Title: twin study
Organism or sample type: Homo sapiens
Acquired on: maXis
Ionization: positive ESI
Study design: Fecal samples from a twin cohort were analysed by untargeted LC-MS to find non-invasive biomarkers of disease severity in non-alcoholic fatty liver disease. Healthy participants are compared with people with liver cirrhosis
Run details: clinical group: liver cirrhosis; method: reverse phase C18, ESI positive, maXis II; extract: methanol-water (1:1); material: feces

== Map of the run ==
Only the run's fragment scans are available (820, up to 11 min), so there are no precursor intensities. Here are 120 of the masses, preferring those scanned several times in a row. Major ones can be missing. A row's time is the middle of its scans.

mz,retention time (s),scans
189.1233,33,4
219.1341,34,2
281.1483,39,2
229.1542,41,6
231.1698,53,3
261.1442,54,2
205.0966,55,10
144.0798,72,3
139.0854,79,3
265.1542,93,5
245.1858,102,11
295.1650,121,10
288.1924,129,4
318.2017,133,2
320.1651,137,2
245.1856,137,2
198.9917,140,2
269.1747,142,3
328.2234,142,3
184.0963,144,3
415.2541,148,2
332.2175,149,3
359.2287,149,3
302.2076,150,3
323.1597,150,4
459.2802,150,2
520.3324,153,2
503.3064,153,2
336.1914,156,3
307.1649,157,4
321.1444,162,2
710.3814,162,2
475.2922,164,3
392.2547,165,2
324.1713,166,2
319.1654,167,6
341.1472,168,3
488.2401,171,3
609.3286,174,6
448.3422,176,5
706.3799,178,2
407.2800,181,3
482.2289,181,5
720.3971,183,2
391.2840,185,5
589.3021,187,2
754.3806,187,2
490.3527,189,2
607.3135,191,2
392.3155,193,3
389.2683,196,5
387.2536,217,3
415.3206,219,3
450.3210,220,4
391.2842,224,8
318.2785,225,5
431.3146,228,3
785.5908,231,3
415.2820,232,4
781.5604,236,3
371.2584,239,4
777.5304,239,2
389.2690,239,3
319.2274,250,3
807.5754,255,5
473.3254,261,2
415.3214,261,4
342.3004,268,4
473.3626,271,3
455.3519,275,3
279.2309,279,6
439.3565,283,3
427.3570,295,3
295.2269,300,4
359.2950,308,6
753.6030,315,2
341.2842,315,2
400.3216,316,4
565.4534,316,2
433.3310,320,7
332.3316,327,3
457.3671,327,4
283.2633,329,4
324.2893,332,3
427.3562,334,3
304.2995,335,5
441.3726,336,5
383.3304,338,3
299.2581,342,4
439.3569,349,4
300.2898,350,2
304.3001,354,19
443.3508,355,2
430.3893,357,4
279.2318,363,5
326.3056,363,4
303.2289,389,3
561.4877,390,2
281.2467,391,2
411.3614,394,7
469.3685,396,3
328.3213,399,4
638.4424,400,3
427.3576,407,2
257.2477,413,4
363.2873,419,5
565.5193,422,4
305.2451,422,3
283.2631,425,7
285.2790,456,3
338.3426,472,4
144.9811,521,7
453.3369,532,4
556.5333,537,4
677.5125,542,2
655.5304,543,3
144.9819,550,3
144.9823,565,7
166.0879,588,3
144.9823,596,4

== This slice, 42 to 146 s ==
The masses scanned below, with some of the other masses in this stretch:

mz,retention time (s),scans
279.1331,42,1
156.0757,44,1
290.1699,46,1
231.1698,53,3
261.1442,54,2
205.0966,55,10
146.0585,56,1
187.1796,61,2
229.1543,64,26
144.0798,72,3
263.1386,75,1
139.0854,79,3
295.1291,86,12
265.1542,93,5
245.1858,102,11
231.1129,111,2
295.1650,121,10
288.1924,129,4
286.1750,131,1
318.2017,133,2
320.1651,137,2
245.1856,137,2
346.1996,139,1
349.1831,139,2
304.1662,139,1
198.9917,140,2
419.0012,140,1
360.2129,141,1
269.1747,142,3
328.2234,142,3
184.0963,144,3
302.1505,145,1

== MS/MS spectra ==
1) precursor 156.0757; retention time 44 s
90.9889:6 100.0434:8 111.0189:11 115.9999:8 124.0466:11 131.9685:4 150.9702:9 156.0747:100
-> Ion formula probably C6H10N3O2+. This scan alone may not settle the call.

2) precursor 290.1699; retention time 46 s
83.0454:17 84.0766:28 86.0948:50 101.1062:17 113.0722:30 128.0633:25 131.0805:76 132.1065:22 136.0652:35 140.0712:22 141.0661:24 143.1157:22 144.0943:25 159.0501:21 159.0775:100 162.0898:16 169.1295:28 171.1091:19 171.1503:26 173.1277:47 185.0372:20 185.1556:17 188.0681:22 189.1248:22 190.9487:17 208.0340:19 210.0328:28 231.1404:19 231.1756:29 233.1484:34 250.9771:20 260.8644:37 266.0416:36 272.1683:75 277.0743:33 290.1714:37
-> Small ions: 131.0805 C5H11N2O2+, 101.1062 C5H13N2+, 86.0948 C5H12N+. Commonly read as 86.0948 (leucine or isoleucine immonium), though other structures fit.

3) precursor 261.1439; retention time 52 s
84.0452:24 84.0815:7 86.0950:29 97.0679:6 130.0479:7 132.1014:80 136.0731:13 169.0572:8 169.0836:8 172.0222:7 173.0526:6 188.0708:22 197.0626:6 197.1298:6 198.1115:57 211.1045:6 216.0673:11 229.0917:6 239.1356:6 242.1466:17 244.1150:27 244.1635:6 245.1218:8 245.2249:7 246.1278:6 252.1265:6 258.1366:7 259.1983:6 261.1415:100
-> [M+H]+ of C11H20N2O5; a weak lead is gamma-Glutamylleucine, CC(C)CC(NC(=O)CCC(N)C(=O)O)C(=O)O or something close to it. Estimated probability 0.58.
Assigned peaks:
- 261.1415: precursor
- 244.1150: C11H18NO5+ loss of NH3
- 198.1115: C10H16NO3+ loss of CH5NO2
- 132.1014: C6H14NO2+ loss of C5H7NO3
- 86.0950: C5H12N+ loss of C6H9NO5

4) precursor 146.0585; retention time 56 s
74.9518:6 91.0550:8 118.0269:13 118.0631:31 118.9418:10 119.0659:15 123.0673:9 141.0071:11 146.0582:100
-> Neutral losses: CO to 118.0631, C2H4 to 118.0269.

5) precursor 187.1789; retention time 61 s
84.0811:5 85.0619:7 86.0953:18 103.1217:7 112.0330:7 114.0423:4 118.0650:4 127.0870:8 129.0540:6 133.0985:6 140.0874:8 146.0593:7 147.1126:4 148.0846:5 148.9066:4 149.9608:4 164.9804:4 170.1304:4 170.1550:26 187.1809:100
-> Small ions: 103.1217 C5H15N2+, 86.0953 C5H12N+, 84.0811 C5H10N+. Commonly read as 86.0953 (leucine or isoleucine immonium), 84.0811 (lysine or pipecolate immonium), though other structures fit.

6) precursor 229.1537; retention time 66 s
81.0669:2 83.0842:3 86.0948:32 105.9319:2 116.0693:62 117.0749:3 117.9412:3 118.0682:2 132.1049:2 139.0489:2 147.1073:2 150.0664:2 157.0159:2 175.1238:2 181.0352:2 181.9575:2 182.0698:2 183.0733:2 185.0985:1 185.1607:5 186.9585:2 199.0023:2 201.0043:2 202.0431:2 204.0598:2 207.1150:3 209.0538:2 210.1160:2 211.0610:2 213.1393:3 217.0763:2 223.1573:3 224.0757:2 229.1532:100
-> Ion C11H21N2O3+, likely [M+H]+ of C11H20N2O3; structure open. Estimated probability 0.93. Class: Carboxylic acids and derivatives.
Assigned peaks:
- 229.1532: precursor
- 116.0693: C5H10NO2+ loss of C6H11NO
- 83.0842: C6H11+ loss of C5H10N2O3
Ranked candidates for C11H20N2O3 [M+H]+:
- 0.22 H-Ile-Pro-OH, CCC(C)C(N)C(=O)N1CCCC1C(=O)O
- 0.09 Leucylproline, CC(C)CC(N)C(=O)N1CCCC1C(=O)O
- 0.69 other

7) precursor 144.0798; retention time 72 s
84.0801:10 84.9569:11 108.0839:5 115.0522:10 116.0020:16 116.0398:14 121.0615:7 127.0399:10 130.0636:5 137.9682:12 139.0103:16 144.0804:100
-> Ion formula probably C10H10N+. This scan alone may not settle the call.

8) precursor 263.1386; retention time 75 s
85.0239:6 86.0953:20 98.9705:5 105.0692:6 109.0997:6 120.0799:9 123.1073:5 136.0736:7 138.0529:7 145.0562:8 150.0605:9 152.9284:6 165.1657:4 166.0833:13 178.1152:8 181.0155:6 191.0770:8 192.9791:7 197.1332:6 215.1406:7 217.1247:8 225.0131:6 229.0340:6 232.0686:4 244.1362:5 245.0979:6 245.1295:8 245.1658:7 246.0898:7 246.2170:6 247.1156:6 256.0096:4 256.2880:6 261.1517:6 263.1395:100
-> Small ions: 120.0799 C8H10N+, 109.0997 C8H13+, 105.0692 C8H9+, 86.0953 C5H12N+. Commonly read as 120.0799 (phenylalanine immonium), 86.0953 (leucine or isoleucine immonium), though other structures fit.

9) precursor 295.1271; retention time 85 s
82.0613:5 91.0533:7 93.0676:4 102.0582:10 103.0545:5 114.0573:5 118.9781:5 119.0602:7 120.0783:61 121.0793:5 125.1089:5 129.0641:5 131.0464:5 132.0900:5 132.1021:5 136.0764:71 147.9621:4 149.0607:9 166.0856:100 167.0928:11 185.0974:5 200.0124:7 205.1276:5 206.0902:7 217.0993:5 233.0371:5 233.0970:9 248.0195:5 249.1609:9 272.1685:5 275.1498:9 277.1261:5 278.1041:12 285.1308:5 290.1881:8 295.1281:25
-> Tentatively Glutamylphenylalanine, NC(CCC(=O)NC(Cc1ccccc1)C(=O)O)C(=O)O (C14H18N2O5, [M+H]+). Estimated probability 0.56.
Assigned peaks:
- 295.1281: precursor
- 167.0928: C9H13NO2+•
- 166.0856: C9H12NO2+ loss of C5H7NO3
- 129.0641: C5H9N2O2+ loss of C9H10O3
- 119.0602: C7H7N2+ loss of C7H12O5
- 103.0545: C8H7+ loss of C6H12N2O5
- 91.0533: C7H7+
Ranked candidates for C14H18N2O5 [M+H]+:
- 0.56 Glutamylphenylalanine, NC(CCC(=O)NC(Cc1ccccc1)C(=O)O)C(=O)O
- 0.06 4-amino-4-[(1-carboxy-2-phenylethyl)carbamoyl]butanoic acid, NC(CCC(=O)O)C(=O)NC(Cc1ccccc1)C(=O)O
- 0.38 other

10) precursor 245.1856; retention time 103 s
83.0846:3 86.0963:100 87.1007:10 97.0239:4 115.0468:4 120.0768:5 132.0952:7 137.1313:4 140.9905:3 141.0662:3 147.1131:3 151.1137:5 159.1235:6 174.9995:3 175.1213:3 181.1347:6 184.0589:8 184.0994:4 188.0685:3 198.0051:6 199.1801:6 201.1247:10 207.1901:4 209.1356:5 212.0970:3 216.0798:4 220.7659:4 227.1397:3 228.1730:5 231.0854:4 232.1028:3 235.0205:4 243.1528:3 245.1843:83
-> Ion C12H25N2O3+, likely [M+H]+ of C12H24N2O3; structure open. Estimated probability 0.96.
Assigned peaks:
- 245.1843: precursor
- 199.1801: C11H23N2O+ loss of CH2O2
- 86.0963: C5H12N+ loss of C7H13NO3
Ranked candidates for C12H24N2O3 [M+H]+:
- 0.26 Leucylleucine, CC(C)CC(N)C(=O)NC(CC(C)C)C(=O)O
- 0.09 H-Leu-Ile-OH, CCC(C)C(NC(=O)C(N)CC(C)C)C(=O)O
- 0.04 H-Ile-Leu-OH, CCC(C)C(N)C(=O)NC(CC(C)C)C(=O)O
- 0.61 other

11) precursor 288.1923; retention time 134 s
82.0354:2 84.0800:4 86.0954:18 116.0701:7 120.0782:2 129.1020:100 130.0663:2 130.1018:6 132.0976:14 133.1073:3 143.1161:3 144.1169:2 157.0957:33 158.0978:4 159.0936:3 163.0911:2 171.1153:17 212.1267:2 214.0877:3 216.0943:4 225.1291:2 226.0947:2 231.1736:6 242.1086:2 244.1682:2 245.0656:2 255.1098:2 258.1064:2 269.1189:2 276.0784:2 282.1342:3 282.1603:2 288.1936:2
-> Ion C13H26N3O4+, likely [M+H]+ of C13H25N3O4; structure open. This scan alone may not settle the call. Estimated probability 0.74.
Assigned peaks:
- 157.0957: C7H13N2O2+ loss of C6H13NO2
- 129.1020: C6H13N2O+ loss of C7H13NO3
- 116.0701: C5H10NO2+ loss of C8H16N2O2
- 86.0954: C5H12N+
Ranked candidates for C13H25N3O4 [M+H]+:
- 0.14 Gly-Val-Ile, CCC(C)C(NC(=O)C(NC(=O)CN)C(C)C)C(=O)O
- 0.09 Gly-Val-Leu, CC(C)CC(NC(=O)C(NC(=O)CN)C(C)C)C(=O)O
- 0.77 other

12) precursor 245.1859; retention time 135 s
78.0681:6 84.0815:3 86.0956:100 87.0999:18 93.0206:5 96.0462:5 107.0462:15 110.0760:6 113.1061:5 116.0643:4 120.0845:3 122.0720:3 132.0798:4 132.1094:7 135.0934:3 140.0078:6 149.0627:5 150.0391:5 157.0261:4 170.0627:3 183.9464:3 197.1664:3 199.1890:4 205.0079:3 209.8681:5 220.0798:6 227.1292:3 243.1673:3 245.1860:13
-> Ion C12H25N2O3+, likely [M+H]+ of C12H24N2O3; structure open. Estimated probability 0.93. Class: Carboxylic acids and derivatives.
Assigned peaks:
- 245.1860: precursor
- 113.1061: C6H13N2+ loss of C6H12O3
- 86.0956: C5H12N+ loss of C7H13NO3
Ranked candidates for C12H24N2O3 [M+H]+:
- 0.10 Leucylleucine, CC(C)CC(N)C(=O)NC(CC(C)C)C(=O)O
- 0.06 H-Leu-Ile-OH, CCC(C)C(NC(=O)C(N)CC(C)C)C(=O)O
- 0.84 other

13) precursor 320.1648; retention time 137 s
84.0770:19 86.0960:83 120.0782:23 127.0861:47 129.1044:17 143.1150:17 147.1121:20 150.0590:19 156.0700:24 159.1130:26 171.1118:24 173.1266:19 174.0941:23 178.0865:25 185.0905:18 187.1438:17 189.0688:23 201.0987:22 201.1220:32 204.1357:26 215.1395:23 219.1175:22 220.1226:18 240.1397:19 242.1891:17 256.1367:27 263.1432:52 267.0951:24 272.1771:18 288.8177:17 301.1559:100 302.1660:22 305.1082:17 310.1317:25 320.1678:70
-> Small ions: 127.0861 C6H11N2O+, 86.0960 C5H12N+. Commonly read as 86.0960 (leucine or isoleucine immonium), though other structures fit.

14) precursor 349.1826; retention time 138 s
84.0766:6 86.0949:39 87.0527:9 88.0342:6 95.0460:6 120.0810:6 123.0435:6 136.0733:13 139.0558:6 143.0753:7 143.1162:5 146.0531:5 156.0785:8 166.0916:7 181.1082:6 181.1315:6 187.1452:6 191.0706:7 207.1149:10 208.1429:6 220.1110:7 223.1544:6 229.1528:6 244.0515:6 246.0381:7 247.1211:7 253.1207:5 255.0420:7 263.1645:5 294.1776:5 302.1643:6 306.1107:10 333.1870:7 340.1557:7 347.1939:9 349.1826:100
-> Small ions: 120.0810 C8H10N+, 86.0949 C5H12N+. Commonly read as 86.0949 (leucine or isoleucine immonium), though other structures fit.

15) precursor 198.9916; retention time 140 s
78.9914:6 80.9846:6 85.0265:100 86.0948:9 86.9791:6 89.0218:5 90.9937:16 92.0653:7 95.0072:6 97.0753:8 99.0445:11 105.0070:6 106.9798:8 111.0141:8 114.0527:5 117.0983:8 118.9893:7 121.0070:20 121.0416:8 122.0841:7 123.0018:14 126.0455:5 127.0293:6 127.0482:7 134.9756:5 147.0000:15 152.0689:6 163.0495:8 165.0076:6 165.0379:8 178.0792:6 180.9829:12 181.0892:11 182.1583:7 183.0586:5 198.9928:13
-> Ion formula probably C6H9Cl2O3+. This scan alone may not settle the call. Some main peaks are unassigned, so the spectrum may be mixed.

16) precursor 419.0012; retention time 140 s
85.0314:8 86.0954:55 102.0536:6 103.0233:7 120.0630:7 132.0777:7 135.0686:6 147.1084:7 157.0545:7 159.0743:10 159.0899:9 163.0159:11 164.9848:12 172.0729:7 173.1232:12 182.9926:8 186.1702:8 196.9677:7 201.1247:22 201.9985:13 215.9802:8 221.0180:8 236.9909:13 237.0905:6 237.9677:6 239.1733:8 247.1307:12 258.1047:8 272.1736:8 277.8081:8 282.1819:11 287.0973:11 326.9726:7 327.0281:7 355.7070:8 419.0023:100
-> Small ions: 159.0899 C10H11N2+, 102.0536 C4H8NO2+, 86.0954 C5H12N+. Commonly read as 159.0899 (tryptophan immonium), 86.0954 (leucine or isoleucine immonium), though other structures fit.

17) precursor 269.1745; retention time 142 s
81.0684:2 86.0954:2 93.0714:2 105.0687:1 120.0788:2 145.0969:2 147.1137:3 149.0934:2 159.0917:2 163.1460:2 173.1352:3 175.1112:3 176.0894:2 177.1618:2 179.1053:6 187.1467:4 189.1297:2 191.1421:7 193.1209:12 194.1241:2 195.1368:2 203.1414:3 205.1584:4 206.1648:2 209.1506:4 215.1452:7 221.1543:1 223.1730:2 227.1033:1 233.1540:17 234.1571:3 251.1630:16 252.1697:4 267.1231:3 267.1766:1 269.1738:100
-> Neutral losses: H2O to 251.1630, CH2O2 + H2O to 205.1584. Small ions: 105.0687 C8H9+, 86.0954 C5H12N+.

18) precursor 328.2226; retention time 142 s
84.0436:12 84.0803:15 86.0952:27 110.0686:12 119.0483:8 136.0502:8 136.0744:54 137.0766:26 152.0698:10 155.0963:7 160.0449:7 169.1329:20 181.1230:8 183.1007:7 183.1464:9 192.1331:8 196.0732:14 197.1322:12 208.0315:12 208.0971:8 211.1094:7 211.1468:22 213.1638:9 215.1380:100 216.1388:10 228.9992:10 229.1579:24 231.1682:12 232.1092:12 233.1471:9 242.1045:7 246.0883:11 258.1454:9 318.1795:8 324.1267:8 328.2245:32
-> The ion is C16H30N3O4+. Estimated probability 0.96.
Assigned peaks:
- 328.2245: precursor
- 233.1471: C10H21N2O4+ loss of C6H9N
- 231.1682: C11H23N2O3+ loss of C5H7NO
- 215.1380: C10H19N2O3+ loss of C6H11NO
- 197.1322: C15H17+
- 192.1331: C7H18N3O3+ loss of C9H12O
- 183.1007: C10H15O3+ loss of C6H15N3O
- 169.1329: C9H17N2O+ loss of C7H13NO3
- 152.0698: C8H10NO2+ loss of C8H20N2O2
- 136.0744: C8H10NO+ loss of C8H20N2O3
- 136.0502: C6H6N3O+
- 119.0483: C8H7O+
- 86.0952: C5H12N+
- 84.0803: C5H10N+
- 84.0436: C4H6NO+
Ranked candidates for C16H29N3O4 [M+H]+:
- 0.14 Leu-Pro-Val, CC(C)CC(N)C(=O)N1CCCC1C(=O)NC(C(=O)O)C(C)C
- 0.13 Ile-Pro-Val, CCC(C)C(N)C(=O)N1CCCC1C(=O)NC(C(=O)O)C(C)C
- 0.04 Diprotin B, CC(C)CC(NC(=O)C1CCCN1C(=O)C(N)C(C)C)C(=O)O
- 0.03 COC(=O)C(C)(C)NC(=O)C1CCCN1C(=O)C(N)CC(C)C (in silico)
- 0.66 other

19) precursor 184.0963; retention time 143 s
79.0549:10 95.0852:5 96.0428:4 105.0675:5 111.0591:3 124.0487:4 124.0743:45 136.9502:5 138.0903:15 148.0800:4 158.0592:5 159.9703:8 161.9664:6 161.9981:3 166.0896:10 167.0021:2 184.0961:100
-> Ion C9H14NO3+, likely [M+H]+ of C9H13NO3; structure open. Estimated probability 0.84.
Assigned peaks:
- 184.0961: precursor
- 138.0903: C8H12NO+ loss of CH2O2
- 124.0743: C7H10NO+ loss of C2H4O2
- 96.0428: C5H6NO+ loss of C4H8O2
- 95.0852: C7H11+ loss of C2H3NO3

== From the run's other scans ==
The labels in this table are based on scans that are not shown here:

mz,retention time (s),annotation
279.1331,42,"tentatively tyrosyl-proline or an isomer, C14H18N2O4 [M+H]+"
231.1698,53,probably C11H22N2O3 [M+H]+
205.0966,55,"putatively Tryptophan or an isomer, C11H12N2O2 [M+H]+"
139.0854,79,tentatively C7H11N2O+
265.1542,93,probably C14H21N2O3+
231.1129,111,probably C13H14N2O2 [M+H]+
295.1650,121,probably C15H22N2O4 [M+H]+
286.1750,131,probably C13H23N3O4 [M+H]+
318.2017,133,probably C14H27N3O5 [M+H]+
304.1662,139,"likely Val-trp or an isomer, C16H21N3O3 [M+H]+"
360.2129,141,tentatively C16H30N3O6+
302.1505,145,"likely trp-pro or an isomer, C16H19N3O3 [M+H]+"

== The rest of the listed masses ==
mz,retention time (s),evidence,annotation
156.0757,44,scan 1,tentatively C6H10N3O2+
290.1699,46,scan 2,unlabelled
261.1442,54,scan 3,"tentatively gamma-Glutamylleucine or an isomer, C11H20N2O5 [M+H]+"
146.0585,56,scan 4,unlabelled
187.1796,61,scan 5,unlabelled
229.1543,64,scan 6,probably C11H20N2O3 [M+H]+
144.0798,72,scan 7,tentatively C10H10N+
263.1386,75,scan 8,unlabelled
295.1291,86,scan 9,"tentatively Glutamylphenylalanine, C14H18N2O5 [M+H]+"
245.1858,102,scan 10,probably C12H24N2O3 [M+H]+
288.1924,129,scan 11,probably C13H25N3O4 [M+H]+
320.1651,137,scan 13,unlabelled
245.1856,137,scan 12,probably C12H24N2O3 [M+H]+
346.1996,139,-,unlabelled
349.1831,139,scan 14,unlabelled
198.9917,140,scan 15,tentatively C6H9Cl2O3+ (the spectrum may be mixed)
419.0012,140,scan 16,unlabelled
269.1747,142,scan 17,unlabelled
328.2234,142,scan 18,C16H30N3O4+
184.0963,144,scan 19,probably C9H13NO3 [M+H]+